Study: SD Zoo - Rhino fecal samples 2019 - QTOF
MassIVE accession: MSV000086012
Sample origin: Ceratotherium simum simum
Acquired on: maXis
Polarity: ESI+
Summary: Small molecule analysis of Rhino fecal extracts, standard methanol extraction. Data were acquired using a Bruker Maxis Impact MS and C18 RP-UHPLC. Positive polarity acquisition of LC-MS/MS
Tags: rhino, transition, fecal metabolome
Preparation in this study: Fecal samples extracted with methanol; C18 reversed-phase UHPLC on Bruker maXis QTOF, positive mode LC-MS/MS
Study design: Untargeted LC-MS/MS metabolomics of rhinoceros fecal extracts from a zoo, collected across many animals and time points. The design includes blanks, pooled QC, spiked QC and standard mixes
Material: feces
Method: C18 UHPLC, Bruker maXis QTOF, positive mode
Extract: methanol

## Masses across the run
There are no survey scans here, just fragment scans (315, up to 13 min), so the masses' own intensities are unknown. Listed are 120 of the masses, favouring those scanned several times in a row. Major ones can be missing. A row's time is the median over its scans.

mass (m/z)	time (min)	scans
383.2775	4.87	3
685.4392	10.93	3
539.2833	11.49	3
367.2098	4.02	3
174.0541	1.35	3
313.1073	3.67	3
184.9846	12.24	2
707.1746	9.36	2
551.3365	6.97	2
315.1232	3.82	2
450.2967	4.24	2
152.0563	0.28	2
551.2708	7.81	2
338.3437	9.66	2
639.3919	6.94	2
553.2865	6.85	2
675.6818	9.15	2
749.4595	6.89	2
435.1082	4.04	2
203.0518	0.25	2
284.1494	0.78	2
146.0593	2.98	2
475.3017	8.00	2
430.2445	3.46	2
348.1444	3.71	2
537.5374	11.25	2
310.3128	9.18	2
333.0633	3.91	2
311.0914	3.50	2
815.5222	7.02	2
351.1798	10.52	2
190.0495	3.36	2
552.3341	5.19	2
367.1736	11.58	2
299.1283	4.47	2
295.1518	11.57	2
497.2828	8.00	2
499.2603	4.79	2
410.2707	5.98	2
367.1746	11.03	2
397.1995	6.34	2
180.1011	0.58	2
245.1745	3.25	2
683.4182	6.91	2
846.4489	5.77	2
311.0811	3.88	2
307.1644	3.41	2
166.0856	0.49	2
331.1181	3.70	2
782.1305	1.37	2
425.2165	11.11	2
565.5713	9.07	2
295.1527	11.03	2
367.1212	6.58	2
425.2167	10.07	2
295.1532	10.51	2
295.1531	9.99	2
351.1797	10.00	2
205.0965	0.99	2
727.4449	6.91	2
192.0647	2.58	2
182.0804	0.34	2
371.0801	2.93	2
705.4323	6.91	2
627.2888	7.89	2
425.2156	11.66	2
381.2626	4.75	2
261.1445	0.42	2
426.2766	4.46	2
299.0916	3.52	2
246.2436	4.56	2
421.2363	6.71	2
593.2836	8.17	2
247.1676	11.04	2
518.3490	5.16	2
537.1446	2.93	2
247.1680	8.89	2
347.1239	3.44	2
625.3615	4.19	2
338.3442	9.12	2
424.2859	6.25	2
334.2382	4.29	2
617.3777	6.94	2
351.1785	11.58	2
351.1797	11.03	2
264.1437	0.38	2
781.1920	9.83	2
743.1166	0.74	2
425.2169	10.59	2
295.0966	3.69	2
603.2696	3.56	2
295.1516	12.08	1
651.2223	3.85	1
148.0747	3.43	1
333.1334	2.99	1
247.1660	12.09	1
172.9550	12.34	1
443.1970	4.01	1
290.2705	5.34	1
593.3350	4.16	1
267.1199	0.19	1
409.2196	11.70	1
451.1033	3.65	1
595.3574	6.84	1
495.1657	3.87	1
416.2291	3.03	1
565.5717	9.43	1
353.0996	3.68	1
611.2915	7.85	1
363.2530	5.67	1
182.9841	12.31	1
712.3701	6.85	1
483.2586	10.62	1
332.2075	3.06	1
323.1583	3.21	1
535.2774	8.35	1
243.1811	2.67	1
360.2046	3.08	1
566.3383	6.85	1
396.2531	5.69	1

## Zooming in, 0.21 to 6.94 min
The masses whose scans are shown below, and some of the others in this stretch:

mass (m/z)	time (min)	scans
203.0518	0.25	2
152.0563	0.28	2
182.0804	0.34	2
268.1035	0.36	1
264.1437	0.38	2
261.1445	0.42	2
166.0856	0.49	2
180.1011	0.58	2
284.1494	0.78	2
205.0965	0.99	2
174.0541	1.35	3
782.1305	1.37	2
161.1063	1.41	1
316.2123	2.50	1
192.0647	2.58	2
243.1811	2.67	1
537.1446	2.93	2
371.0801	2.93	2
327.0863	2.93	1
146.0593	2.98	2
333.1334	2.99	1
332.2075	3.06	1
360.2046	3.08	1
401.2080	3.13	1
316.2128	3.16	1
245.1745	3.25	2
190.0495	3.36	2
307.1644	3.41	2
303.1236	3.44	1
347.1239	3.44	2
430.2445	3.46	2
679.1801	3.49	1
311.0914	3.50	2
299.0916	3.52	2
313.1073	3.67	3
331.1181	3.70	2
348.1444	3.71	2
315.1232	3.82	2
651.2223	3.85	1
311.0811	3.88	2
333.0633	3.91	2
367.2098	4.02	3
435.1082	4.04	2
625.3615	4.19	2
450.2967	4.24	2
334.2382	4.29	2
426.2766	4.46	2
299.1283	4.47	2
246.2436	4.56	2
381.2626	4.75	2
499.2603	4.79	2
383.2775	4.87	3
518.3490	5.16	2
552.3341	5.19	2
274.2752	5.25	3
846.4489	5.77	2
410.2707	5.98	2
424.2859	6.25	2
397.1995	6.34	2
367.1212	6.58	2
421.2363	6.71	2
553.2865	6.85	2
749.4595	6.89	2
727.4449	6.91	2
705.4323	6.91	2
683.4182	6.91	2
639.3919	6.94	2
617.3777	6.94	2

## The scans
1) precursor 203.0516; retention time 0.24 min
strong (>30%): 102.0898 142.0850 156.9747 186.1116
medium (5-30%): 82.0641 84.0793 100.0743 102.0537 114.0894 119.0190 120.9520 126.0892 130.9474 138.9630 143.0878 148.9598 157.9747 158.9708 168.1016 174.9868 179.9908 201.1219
Likely inorganic or metal-containing ion. A better scan would help confirm this. Estimated probability 0.78.

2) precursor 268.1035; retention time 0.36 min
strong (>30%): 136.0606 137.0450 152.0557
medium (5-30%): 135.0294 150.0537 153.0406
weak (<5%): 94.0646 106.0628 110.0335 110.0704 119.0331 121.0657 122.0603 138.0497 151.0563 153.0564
Fragment formulas: 153.0406 C5H5N4O2+, 152.0557 C5H6N5O+, 150.0537 C8H8NO2+, 137.0450 C5H5N4O+, 135.0294 C5H3N4O+. [M+H]+ of C10H13N5O4; best candidate, uncertain: Adenosine, Nc1ncnc2c1ncn2C1OC(CO)C(O)C1O. Estimated probability 0.65.
Candidates for C10H13N5O4 [M+H]+, with the chance of each:
Adenosine, Nc1ncnc2c1ncn2C1OC(CO)C(O)C1O: 65%
2'-Deoxyguanosine, N=c1nc(O)c2ncn(C3CC(O)C(CO)O3)c2[nH]1: 3%
none of these: 32%

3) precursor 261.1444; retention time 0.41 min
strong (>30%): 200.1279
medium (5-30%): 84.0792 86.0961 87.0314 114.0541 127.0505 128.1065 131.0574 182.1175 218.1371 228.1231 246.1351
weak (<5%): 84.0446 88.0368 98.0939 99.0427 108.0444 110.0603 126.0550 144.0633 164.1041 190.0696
Assigned product ions: 200.1279 C10H18NO3+, 86.0961 C5H12N+. Tentative composition C11H21N2O5+. Estimated probability 0.86.

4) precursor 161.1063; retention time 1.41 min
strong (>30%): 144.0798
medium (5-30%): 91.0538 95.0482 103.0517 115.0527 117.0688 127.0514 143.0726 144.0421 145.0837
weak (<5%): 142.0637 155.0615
[M+H]+ of C10H12N2, probably Tryptamine, NCCc1c[nH]c2ccccc12. Estimated probability 0.83. Class: Indoles and derivatives.
Candidates for C10H12N2 [M+H]+, with the chance of each:
Tryptamine, NCCc1c[nH]c2ccccc12: 83%
none of these: 17%

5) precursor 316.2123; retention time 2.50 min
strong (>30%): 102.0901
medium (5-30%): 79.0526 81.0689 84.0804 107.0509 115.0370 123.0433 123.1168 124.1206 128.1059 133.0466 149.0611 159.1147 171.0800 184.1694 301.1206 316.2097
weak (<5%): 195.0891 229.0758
Likely formula C16H29NO5 ([M+H]+, ion C16H30NO5+). Estimated probability 0.88.
Candidates for C16H29NO5 [M+H]+, with the chance of each:
COC(=O)CCC(=O)OCCN1C(C)(C)CC(O)CC1(C)C: 11%
CC1(C)CC(OC(=O)CCCC(=O)O)CC(C)(C)N1CCO (in silico): 3%
COC(=O)CCC(=O)OC1CC(C)(C)N(CCO)C(C)(C)C1 (in silico): 3%
none of these: 83%

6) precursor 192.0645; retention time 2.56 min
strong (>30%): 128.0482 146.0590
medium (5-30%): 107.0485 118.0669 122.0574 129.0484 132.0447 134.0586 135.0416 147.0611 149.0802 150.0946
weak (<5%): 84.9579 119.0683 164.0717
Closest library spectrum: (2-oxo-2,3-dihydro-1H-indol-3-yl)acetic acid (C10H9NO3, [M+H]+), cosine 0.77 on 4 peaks; too weak to name it. Ranked ion formulas (unconfirmed): C10H10NO3+, score 0.96. If right, neutral C10H9NO3, [M+H]+. Mass differences fit CH2O2 to 146.0590, CH2O2 + H2O to 128.0482.

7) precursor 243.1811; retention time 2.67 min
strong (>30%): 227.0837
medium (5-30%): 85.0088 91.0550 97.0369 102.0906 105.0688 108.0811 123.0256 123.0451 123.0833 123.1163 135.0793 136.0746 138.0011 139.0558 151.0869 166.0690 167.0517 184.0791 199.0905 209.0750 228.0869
By mass alone: 123.1163 C9H15+, 108.0811 C7H10N+.

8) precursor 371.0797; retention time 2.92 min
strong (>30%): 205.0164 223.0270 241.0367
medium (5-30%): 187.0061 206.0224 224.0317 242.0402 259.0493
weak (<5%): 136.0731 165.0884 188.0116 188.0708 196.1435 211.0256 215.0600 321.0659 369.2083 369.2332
Ranked ion formulas (unconfirmed): C17H15N4O4S+, score 0.23.

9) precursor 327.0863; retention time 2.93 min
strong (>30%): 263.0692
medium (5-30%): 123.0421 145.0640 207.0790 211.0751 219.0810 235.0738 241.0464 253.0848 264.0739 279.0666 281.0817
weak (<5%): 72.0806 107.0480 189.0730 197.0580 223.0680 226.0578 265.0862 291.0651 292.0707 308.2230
Likely formula C18H14O6 ([M+H]+, ion C18H15O6+). Estimated probability 0.83.

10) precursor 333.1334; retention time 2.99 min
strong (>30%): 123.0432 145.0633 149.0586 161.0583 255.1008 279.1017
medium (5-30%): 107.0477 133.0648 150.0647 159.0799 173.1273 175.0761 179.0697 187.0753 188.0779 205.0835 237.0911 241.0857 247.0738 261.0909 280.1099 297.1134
Tentative composition C18H21O6+. Estimated probability 0.85.

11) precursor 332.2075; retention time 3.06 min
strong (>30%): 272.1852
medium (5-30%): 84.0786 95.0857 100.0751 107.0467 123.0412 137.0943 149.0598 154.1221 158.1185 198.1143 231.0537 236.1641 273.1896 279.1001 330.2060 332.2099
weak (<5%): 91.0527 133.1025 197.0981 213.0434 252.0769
The ion is C16H30NO6+. A better scan would help confirm this. Estimated probability 0.91.

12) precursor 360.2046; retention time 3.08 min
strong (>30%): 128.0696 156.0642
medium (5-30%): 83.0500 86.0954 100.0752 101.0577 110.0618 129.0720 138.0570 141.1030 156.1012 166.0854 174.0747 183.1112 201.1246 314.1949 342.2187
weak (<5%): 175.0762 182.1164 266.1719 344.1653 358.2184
By mass alone: 141.1030 C7H13N2O+, 86.0954 C5H12N+, 83.0500 C5H7O+.

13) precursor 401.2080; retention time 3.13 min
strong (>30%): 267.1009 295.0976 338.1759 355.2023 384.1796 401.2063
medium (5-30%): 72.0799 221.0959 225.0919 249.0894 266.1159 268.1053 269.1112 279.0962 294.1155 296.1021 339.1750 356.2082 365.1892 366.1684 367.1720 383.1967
Tentative composition C22H29N2O5+. Estimated probability 0.59.

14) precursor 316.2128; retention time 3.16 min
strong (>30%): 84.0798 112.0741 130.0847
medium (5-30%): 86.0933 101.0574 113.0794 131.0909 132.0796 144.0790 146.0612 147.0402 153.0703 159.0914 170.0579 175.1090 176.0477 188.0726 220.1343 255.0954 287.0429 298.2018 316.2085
Tentative composition C16H30NO5+. A better scan would help confirm this. Estimated probability 0.60.

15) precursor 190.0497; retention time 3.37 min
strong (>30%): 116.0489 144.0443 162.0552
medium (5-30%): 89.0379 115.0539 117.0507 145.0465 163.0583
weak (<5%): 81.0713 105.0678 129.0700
Fragment formulas: 162.0552 C9H8NO2+, 144.0443 C9H6NO+, 116.0489 C8H6N+. Tentatively Kynurenic acid, O=C(O)c1cc(=O)c2ccccc2[nH]1 or a related isomer (C10H7NO3, [M+H]+). Estimated probability 0.51.
Candidates for C10H7NO3 [M+H]+, with the chance of each:
Kynurenic acid, O=C(O)c1cc(=O)c2ccccc2[nH]1: 48%
8-hydroxy-2-quinolinecarboxylic acid, O=C(O)c1ccc2cccc(O)c2n1: 5%
none of these: 47%

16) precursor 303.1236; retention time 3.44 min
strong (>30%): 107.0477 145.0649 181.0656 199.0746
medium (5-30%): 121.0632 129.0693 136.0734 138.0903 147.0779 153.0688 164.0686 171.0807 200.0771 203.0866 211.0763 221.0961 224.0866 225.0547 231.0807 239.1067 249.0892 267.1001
Mass differences fit CH2O2 + H2O to 239.1067, C5H8O4 to 171.0807. By mass alone: 129.0693 C10H9+.

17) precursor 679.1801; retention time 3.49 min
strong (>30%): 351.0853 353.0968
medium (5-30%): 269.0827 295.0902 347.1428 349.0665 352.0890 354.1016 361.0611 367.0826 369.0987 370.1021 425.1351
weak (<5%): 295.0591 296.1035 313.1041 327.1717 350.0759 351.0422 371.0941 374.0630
Tentative composition C36H32NaO12+. Estimated probability 0.58.

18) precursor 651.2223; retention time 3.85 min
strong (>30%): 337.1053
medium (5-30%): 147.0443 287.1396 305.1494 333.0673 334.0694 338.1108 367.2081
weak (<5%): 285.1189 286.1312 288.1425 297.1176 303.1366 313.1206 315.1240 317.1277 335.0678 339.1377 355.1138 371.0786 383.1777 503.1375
Likely formula C18H18O5 ([2M+Na]+, ion C36H36NaO10+). Another ion of the same compound would help confirm this. Estimated probability 0.75.

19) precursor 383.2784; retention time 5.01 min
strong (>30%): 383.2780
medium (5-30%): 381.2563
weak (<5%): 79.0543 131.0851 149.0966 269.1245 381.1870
The ion is C22H39O5+. A better scan would help confirm this.

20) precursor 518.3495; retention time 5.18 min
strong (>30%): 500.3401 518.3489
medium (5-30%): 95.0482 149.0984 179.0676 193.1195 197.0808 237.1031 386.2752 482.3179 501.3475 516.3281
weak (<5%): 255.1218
Tentative composition C30H48NO6+. A better scan would help confirm this.

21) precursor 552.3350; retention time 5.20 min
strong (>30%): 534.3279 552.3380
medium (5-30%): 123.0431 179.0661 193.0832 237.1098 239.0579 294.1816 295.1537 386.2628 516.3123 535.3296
Mass differences fit H2O to 534.3279, 2 H2O to 516.3123.

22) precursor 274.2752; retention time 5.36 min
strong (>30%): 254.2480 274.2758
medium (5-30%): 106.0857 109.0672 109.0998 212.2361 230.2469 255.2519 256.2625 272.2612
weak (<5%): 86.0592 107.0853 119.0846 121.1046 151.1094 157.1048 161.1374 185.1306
By mass alone: 106.0857 C4H12NO2+.

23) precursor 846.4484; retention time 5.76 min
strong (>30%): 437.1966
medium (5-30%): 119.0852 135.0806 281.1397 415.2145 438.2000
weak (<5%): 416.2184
By mass alone: 135.0806 C9H11O+, 119.0852 C9H11+.

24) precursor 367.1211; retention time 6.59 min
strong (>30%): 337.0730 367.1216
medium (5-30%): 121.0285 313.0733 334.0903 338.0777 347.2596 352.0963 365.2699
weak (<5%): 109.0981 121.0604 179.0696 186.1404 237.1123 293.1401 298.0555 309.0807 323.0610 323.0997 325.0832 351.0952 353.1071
Ranked ion formulas (unconfirmed): C14H23O11+, score 0.24.

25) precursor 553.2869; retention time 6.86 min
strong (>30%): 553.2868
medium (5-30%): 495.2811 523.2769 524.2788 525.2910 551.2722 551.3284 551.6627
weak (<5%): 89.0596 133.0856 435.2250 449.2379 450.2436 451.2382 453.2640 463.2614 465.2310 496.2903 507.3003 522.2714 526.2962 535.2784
Mass differences fit H2O to 535.2784, CO to 525.2910, CH2O to 523.2769. By mass alone: 89.0596 C4H9O2+.

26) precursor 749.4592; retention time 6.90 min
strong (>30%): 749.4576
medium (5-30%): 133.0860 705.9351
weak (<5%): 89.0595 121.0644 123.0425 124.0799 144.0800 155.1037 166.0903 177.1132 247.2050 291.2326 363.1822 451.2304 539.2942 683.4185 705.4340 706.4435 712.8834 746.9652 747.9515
By mass alone: 144.0800 C10H10N+, 89.0595 C4H9O2+.

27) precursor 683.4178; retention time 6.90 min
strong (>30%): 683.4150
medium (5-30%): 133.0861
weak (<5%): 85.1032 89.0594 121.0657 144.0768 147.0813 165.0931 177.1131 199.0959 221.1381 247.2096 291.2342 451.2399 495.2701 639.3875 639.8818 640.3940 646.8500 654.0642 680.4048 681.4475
Assigned ions: 639.3875 C31H59O13+, 133.0861 C6H13O3+, 89.0594 C4H9O2+. Tentative composition C33H63O14+.

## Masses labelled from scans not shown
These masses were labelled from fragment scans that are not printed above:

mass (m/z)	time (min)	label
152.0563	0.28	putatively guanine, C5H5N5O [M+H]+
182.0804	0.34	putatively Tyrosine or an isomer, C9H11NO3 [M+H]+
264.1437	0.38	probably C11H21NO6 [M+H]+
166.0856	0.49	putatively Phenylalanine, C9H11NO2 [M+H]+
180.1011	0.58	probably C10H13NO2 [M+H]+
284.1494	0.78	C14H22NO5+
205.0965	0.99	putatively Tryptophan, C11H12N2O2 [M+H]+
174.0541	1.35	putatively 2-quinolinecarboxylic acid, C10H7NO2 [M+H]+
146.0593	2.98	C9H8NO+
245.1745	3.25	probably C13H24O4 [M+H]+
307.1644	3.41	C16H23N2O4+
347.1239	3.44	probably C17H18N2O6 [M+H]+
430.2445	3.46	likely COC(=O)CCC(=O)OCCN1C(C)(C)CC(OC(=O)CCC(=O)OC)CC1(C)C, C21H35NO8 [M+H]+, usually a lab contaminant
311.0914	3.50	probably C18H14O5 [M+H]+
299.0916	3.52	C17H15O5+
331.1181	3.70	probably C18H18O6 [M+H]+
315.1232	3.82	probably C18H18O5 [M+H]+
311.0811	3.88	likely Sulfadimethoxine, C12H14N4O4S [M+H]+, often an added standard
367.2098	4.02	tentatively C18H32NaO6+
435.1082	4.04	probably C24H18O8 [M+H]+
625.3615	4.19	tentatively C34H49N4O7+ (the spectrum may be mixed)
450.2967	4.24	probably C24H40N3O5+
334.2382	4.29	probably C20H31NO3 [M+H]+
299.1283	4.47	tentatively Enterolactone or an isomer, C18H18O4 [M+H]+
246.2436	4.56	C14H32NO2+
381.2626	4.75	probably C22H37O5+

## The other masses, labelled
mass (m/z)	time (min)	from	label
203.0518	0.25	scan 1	probably an inorganic or metal-containing ion
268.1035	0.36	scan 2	tentatively Adenosine, C10H13N5O4 [M+H]+
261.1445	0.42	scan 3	tentatively C11H21N2O5+
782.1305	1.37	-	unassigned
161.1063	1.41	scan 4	likely Tryptamine, C10H12N2 [M+H]+
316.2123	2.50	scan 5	probably C16H29NO5 [M+H]+
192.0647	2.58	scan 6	unassigned
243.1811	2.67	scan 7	unassigned
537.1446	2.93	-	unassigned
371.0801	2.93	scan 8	unassigned
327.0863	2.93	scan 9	probably C18H14O6 [M+H]+
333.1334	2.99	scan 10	tentatively C18H21O6+
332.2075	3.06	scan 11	probably C16H30NO6+
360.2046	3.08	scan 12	unassigned
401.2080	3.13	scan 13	tentatively C22H29N2O5+
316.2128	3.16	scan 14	tentatively C16H30NO5+
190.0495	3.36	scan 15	tentatively Kynurenic acid or an isomer, C10H7NO3 [M+H]+
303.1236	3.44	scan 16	unassigned
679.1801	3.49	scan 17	tentatively C36H32NaO12+
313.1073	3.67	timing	probably [M+H-H2O]+ of the molecule that gives 331.1181 (C18H18O6)
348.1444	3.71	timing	probably [M+NH4]+ of the molecule that gives 331.1181 (C18H18O6)
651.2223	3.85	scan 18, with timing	probably [2M+Na]+ of the molecule that gives 315.1232 (C18H18O5)
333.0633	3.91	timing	probably [M+Na]+ of the molecule that gives 311.0811 (likely Sulfadimethoxine), often an added standard
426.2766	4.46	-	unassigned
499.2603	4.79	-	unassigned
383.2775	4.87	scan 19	probably C22H39O5+
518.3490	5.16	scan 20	tentatively C30H48NO6+
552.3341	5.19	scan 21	unassigned
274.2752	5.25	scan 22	unassigned
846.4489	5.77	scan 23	unassigned
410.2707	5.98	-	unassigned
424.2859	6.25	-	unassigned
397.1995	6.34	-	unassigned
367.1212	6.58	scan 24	unassigned
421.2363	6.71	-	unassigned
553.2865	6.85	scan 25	unassigned
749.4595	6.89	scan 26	unassigned
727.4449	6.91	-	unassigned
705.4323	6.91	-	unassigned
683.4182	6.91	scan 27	tentatively C33H63O14+
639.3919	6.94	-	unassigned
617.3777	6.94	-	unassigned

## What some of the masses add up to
- At 3.70 min, 3 masses probably come from one molecule, C18H18O6: 331.1181 [M+H]+, 348.1444 [M+NH4]+ and 313.1073 [M+H-H2O]+.
- At 3.82 min, 2 masses probably come from one molecule, C18H18O5: 315.1232 [M+H]+ and 651.2223 [2M+Na]+.
- At 3.88 min, 2 masses probably come from one molecule, likely Sulfadimethoxine (C12H14N4O4S), often an added standard: 311.0811 [M+H]+ and 333.0633 [M+Na]+.